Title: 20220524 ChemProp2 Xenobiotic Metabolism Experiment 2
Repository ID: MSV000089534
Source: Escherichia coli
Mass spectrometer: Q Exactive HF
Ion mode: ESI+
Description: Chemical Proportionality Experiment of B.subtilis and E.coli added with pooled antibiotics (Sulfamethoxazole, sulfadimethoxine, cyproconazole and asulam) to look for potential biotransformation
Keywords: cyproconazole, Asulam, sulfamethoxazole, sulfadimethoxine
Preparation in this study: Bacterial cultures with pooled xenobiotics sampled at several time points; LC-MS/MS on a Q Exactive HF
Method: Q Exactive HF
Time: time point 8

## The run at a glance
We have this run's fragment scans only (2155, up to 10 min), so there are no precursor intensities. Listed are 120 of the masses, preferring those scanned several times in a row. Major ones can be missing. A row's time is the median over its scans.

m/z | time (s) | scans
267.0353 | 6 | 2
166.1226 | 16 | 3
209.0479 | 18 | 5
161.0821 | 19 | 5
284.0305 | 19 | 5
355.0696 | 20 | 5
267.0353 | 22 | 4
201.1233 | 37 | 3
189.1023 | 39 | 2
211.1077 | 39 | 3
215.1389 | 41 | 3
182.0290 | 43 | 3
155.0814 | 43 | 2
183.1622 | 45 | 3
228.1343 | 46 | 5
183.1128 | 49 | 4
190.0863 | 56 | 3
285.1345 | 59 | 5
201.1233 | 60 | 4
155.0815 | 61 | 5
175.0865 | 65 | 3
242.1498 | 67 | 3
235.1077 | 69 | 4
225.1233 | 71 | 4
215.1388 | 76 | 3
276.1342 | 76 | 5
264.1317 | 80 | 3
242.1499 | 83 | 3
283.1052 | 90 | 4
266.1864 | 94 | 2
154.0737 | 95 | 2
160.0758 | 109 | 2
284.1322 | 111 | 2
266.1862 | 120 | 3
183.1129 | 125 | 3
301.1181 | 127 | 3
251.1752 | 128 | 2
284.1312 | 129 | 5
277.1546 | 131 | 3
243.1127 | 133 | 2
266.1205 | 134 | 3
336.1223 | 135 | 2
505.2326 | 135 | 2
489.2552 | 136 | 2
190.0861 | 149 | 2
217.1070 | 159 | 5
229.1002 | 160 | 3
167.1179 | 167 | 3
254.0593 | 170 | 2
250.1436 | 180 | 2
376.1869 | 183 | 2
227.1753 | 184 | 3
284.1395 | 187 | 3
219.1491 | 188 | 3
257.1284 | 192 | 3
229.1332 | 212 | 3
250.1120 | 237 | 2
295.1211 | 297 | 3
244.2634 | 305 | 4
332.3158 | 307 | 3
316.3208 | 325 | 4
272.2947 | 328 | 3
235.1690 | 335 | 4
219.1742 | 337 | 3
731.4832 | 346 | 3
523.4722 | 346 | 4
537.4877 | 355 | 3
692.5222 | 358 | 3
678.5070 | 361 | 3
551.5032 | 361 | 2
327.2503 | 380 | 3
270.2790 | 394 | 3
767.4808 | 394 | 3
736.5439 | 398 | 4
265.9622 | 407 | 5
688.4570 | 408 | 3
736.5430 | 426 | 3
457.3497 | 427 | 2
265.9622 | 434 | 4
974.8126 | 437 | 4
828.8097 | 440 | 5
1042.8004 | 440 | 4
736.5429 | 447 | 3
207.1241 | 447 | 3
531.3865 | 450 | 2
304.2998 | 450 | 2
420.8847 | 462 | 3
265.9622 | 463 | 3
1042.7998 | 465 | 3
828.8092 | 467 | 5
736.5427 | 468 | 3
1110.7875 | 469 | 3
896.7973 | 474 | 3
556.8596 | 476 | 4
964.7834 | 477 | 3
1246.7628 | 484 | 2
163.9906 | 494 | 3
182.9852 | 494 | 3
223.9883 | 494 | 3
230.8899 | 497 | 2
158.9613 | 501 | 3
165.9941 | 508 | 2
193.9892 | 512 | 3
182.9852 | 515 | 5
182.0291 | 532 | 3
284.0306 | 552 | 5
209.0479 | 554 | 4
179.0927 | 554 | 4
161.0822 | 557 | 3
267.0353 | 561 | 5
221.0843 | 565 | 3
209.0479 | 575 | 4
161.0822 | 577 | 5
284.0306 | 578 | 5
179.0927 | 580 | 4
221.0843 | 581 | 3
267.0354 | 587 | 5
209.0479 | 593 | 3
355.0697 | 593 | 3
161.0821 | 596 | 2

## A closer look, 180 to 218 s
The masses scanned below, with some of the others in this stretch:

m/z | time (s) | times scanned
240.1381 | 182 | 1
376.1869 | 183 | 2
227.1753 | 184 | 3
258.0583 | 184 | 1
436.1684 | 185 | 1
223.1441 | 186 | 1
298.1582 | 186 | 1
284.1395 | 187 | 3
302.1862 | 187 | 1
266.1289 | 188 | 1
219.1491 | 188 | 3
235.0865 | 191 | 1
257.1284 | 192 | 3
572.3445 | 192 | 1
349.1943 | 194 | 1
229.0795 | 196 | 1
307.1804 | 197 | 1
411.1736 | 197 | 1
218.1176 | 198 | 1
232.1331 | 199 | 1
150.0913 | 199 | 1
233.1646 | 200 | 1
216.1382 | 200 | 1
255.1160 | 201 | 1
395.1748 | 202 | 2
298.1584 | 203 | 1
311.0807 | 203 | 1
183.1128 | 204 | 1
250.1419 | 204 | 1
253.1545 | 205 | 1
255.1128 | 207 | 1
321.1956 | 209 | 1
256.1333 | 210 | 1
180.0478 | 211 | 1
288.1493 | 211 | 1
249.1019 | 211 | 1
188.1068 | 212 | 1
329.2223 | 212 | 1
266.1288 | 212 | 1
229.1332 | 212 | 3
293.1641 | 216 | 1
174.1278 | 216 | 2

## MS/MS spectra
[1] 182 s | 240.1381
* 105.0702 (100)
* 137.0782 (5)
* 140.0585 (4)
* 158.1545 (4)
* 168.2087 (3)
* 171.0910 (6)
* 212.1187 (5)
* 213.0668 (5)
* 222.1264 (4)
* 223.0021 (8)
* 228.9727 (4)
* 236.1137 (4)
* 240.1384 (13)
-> Composition C16H18NO+; not identified further. A better scan would help confirm this.
Peak assignments: 240.1384 C16H18NO+ (precursor); 105.0702 C8H9+

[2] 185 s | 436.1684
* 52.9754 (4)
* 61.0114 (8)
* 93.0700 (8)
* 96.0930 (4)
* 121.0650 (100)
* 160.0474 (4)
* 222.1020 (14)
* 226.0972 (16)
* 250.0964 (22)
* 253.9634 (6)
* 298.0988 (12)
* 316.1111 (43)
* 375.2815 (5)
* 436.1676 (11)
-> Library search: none. Formula: undetermined. By mass alone: 121.0650 C8H9O+, 93.0700 C7H9+.

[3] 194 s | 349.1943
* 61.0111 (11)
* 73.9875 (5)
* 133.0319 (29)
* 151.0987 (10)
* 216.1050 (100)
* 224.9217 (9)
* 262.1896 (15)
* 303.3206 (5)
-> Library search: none. Tentative formulas, best first: C19H29N2O2S+ 0.22.

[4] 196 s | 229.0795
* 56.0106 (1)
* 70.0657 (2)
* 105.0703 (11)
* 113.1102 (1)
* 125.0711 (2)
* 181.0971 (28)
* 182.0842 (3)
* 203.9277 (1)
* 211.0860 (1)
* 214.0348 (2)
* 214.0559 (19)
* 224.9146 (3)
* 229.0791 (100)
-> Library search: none. Formula: undetermined. By mass alone: 70.0657 C4H8N+.

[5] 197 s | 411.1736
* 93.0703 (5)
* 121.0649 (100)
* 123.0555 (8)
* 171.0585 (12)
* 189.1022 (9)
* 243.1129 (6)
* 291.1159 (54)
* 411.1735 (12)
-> Tentative composition C23H27N2O3S+.
Peak assignments: 411.1735 C23H27N2O3S+ (precursor); 291.1159 C15H19N2O2S+; 243.1129 C14H15N2O2+; 189.1022 C11H13N2O+; 171.0585 C7H11N2OS+; 123.0555 C6H7N2O+; 121.0649 C8H9O+; 93.0703 C7H9+
Candidates for C23H27N2O3S [M]+, with the chance of each: CSCCC(=O)c1n(CCc2ccc(O)cc2)cc[n+]1CCc1ccc(O)cc1 (in silico) 14%; other 86%

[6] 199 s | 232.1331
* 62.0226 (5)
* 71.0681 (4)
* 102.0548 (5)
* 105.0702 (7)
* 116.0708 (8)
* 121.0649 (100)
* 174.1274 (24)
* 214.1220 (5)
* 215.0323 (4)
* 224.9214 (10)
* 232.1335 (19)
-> [M+H]+ of C14H17NO2; best candidate, uncertain: N-[2-(4-hydroxyphenyl)ethyl]hex-5-ynamide, C#CCCCC(=O)NCCc1ccc(O)cc1.
Peak assignments: 232.1335 C14H18NO2+ (precursor); 214.1220 C14H16NO+ loss of H2O; 174.1274 C12H16N+ loss of C2H2O2; 121.0649 C8H9O+; 116.0708 C5H10NO2+; 105.0702 C8H9+; 102.0548 C4H8NO2+
Candidates for C14H17NO2 [M+H]+, with the chance of each: N-[2-(4-hydroxyphenyl)ethyl]hex-5-ynamide, C#CCCCC(=O)NCCc1ccc(O)cc1 54%; other 46%

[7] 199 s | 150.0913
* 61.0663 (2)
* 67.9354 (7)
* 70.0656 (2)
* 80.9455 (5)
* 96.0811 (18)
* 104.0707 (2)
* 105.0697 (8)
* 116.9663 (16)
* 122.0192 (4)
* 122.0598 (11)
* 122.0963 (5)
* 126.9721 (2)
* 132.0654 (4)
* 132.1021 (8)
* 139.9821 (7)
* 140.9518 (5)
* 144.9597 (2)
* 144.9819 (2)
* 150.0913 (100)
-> Tentative composition C9H12NO+.

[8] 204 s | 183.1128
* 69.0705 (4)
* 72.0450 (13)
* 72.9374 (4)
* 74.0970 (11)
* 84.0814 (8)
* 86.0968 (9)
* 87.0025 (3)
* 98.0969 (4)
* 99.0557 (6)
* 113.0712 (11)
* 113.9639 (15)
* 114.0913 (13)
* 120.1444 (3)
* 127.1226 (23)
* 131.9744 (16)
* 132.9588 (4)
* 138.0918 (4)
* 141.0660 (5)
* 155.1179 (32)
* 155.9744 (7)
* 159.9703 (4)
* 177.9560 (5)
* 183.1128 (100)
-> Tentative composition C9H15N2O2+. The call may need more than this one scan.
Peak assignments: 183.1128 C9H15N2O2+ (precursor); 155.1179 C8H15N2O+ loss of CO; 141.0660 C6H9N2O2+ loss of C3H6; 138.0918 C8H12NO+ loss of CH3NO; 127.1226 C7H15N2+ loss of C2O2; 114.0913 C6H12NO+ loss of C3H3NO; 113.0712 C5H9N2O+ loss of C4H6O; 99.0557 C4H7N2O+ loss of C5H8O; 98.0969 C6H12N+ loss of C3H3NO2; 86.0968 C5H12N+ loss of C4H3NO2; 84.0814 C5H10N+ loss of C4H5NO2; 74.0970 C4H12N+; 72.0450 C3H6NO+; 69.0705 C5H9+
Candidates for C9H14N2O2 [M+H]+, with the chance of each: Cyclo(dehydroala-Leu), C=C1NC(=O)C(CC(C)C)NC1=O 16%; Cyclo-(dehydroAla-Ile), C=C1NC(=O)C(C(C)CC)NC1=O 3%; other 81%

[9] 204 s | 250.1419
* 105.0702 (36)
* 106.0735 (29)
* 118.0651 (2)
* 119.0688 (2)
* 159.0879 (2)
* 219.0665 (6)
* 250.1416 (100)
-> Composition C17H17N2+; not identified further. The selected precursor is its M+1 isotope peak.

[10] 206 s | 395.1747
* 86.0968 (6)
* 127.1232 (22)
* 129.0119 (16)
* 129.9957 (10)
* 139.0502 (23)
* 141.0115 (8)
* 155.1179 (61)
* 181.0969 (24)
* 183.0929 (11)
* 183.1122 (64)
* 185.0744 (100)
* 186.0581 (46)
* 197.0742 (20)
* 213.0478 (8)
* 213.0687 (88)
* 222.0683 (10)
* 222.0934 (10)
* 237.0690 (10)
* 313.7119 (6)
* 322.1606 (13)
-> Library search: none. Formula: undetermined. By mass alone: 155.1179 C8H15N2O+, 139.0502 C6H7N2O2+, 127.1232 C7H15N2+, 86.0968 C5H12N+.

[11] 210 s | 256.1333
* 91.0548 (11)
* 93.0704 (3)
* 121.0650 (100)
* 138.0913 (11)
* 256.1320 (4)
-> [M+H]+ of C16H17NO2; best candidate, uncertain: N-[2-(4-hydroxyphenyl)ethyl]-2-phenylacetamide, O=C(Cc1ccccc1)NCCc1ccc(O)cc1.
Peak assignments: 256.1320 C16H18NO2+ (precursor); 138.0913 C8H12NO+; 121.0650 C8H9O+; 91.0548 C7H7+
Candidates for C16H17NO2 [M+H]+, with the chance of each: N-[2-(4-hydroxyphenyl)ethyl]-2-phenylacetamide, O=C(Cc1ccccc1)NCCc1ccc(O)cc1 68%; other 32%

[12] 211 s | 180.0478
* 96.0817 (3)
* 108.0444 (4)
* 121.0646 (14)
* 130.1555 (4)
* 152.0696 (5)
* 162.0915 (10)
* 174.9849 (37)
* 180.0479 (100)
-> Tentative composition C9H10NOS+.

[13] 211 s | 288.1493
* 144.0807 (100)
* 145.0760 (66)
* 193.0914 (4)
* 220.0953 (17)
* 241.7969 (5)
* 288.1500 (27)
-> Ion C19H18N3+, likely [M+H]+ of C19H17N3; structure open.
Peak assignments: 288.1500 C19H18N3+ (precursor); 145.0760 C9H9N2+; 144.0807 C10H10N+
Candidates for C19H17N3 [M+H]+, with the chance of each: C1=CN2CCc3c([nH]c4ccccc34)C2Cc2ccncc21 6%; N#Cc1ccccc1CN1CCc2c([nH]c3ccccc23)C1 4%; 1-(1H-indol-3-yl)-2,3,4,9-tetrahydro-1H-pyrido[3,4-b]indole, c1ccc2c(C3NCCc4c3[nH]c3ccccc43)c[nH]c2c1 3%; other 87%

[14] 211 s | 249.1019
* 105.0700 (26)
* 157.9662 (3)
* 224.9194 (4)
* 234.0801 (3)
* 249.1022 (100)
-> Ion C16H13N2O+, likely [M+H]+ of C16H12N2O; structure open.
Peak assignments: 249.1022 C16H13N2O+ (precursor); 105.0700 C8H9+
Candidates for C16H12N2O [M+H]+, with the chance of each: 4-(2,6-dimethylphenoxy)benzene-1,2-dicarbonitrile, Cc1cccc(C)c1Oc1ccc(C#N)c(C#N)c1 14%; 4-(3,5-dimethylphenoxy)benzene-1,2-dicarbonitrile, Cc1cc(C)cc(Oc2ccc(C#N)c(C#N)c2)c1 5%; other 81%

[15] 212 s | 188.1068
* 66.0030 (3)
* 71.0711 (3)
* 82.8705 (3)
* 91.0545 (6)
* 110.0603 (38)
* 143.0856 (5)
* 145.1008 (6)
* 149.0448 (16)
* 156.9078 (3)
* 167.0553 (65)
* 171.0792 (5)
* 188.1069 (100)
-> Composition C12H14NO+; not identified further. A better scan would help confirm this.

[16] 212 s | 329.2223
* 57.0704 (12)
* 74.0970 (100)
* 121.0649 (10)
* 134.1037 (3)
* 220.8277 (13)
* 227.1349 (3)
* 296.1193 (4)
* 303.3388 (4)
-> Ion C20H29N2O2+, likely [M+H]+ of C20H28N2O2; structure open.
Peak assignments: 121.0649 C8H9O+; 74.0970 C4H12N+; 57.0704 C4H9+

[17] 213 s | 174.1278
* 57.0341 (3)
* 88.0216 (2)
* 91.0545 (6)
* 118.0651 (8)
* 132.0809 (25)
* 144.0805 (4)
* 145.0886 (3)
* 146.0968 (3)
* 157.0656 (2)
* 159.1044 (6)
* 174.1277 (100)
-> Likely 2,2,4-Trimethyl-1,2-dihydroquinoline, CC1=CC(C)(C)Nc2ccccc21 (C12H15N, [M+H]+).
Peak assignments: 174.1277 C12H16N+ (precursor); 159.1044 C11H13N+•; 146.0968 C10H12N+ loss of C2H4; 145.0886 C10H11N+•; 144.0805 C10H10N+ loss of C2H6; 132.0809 C9H10N+ loss of C3H6; 118.0651 C8H8N+ loss of C4H8; 91.0545 C7H7+ loss of C5H9N
Candidates for C12H15N [M+H]+, with the chance of each: 2,2,4-Trimethyl-1,2-dihydroquinoline, CC1=CC(C)(C)Nc2ccccc21 84%; other 16%

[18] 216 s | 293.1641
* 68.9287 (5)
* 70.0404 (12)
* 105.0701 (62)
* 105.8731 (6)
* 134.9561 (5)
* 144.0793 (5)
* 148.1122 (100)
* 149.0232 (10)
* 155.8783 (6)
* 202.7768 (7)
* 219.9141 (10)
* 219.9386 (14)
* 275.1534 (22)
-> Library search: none. Tentative formulas, best first: C19H21N2O+ 0.76. If right, neutral C19H20N2O, [M+H]+. Assuming C19H21N2O+: fragments: 148.1122 C10H14N+, 105.0701 C8H9+. Precursor loses H2O to 275.1534.

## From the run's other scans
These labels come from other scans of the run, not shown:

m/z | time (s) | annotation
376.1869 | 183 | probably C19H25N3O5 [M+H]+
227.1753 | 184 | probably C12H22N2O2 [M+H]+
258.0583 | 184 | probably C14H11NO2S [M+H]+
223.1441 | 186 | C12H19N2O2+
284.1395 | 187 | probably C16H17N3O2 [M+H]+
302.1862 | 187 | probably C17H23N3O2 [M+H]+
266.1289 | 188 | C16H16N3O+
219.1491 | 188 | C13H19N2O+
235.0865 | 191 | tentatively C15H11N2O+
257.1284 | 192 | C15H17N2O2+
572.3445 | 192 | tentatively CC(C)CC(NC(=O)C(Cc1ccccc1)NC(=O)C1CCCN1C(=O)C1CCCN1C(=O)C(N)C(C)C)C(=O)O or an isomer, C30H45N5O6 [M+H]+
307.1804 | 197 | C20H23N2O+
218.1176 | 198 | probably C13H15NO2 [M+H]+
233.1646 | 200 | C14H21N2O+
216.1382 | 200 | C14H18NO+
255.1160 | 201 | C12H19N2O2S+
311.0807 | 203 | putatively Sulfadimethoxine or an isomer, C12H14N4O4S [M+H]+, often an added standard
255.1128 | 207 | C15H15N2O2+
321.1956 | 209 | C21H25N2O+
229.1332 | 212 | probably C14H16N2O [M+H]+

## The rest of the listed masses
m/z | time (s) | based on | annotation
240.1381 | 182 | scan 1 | probably C16H18NO+
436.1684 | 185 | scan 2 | not assigned
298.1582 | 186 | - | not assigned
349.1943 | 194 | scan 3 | not assigned
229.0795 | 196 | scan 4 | not assigned
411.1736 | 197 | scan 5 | tentatively C23H27N2O3S+
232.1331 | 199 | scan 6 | tentatively N-[2-(4-hydroxyphenyl)ethyl]hex-5-ynamide, C14H17NO2 [M+H]+
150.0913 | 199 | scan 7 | tentatively C9H12NO+
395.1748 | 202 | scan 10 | not assigned
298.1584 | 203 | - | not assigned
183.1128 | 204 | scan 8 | tentatively C9H15N2O2+
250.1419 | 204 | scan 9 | perhaps an isotope peak of C17H17N2+
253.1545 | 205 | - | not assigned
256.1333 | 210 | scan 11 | tentatively N-[2-(4-hydroxyphenyl)ethyl]-2-phenylacetamide, C16H17NO2 [M+H]+
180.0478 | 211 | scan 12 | tentatively C9H10NOS+
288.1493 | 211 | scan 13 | probably C19H17N3 [M+H]+
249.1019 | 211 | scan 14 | probably C16H12N2O [M+H]+
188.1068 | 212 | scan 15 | probably C12H14NO+
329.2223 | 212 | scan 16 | probably C20H28N2O2 [M+H]+
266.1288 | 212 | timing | probably [M+NH4]+ of the molecule that gives 249.1019 (C16H12N2O)
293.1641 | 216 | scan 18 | not assigned
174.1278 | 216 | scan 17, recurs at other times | likely 2,2,4-Trimethyl-1,2-dihydroquinoline, C12H15N [M+H]+, usually a lab contaminant (perhaps background, or a peak's tail)

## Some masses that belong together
- At 211 s, 2 masses probably come from one molecule, C16H12N2O: 249.1019 [M+H]+ and 266.1288 [M+NH4]+.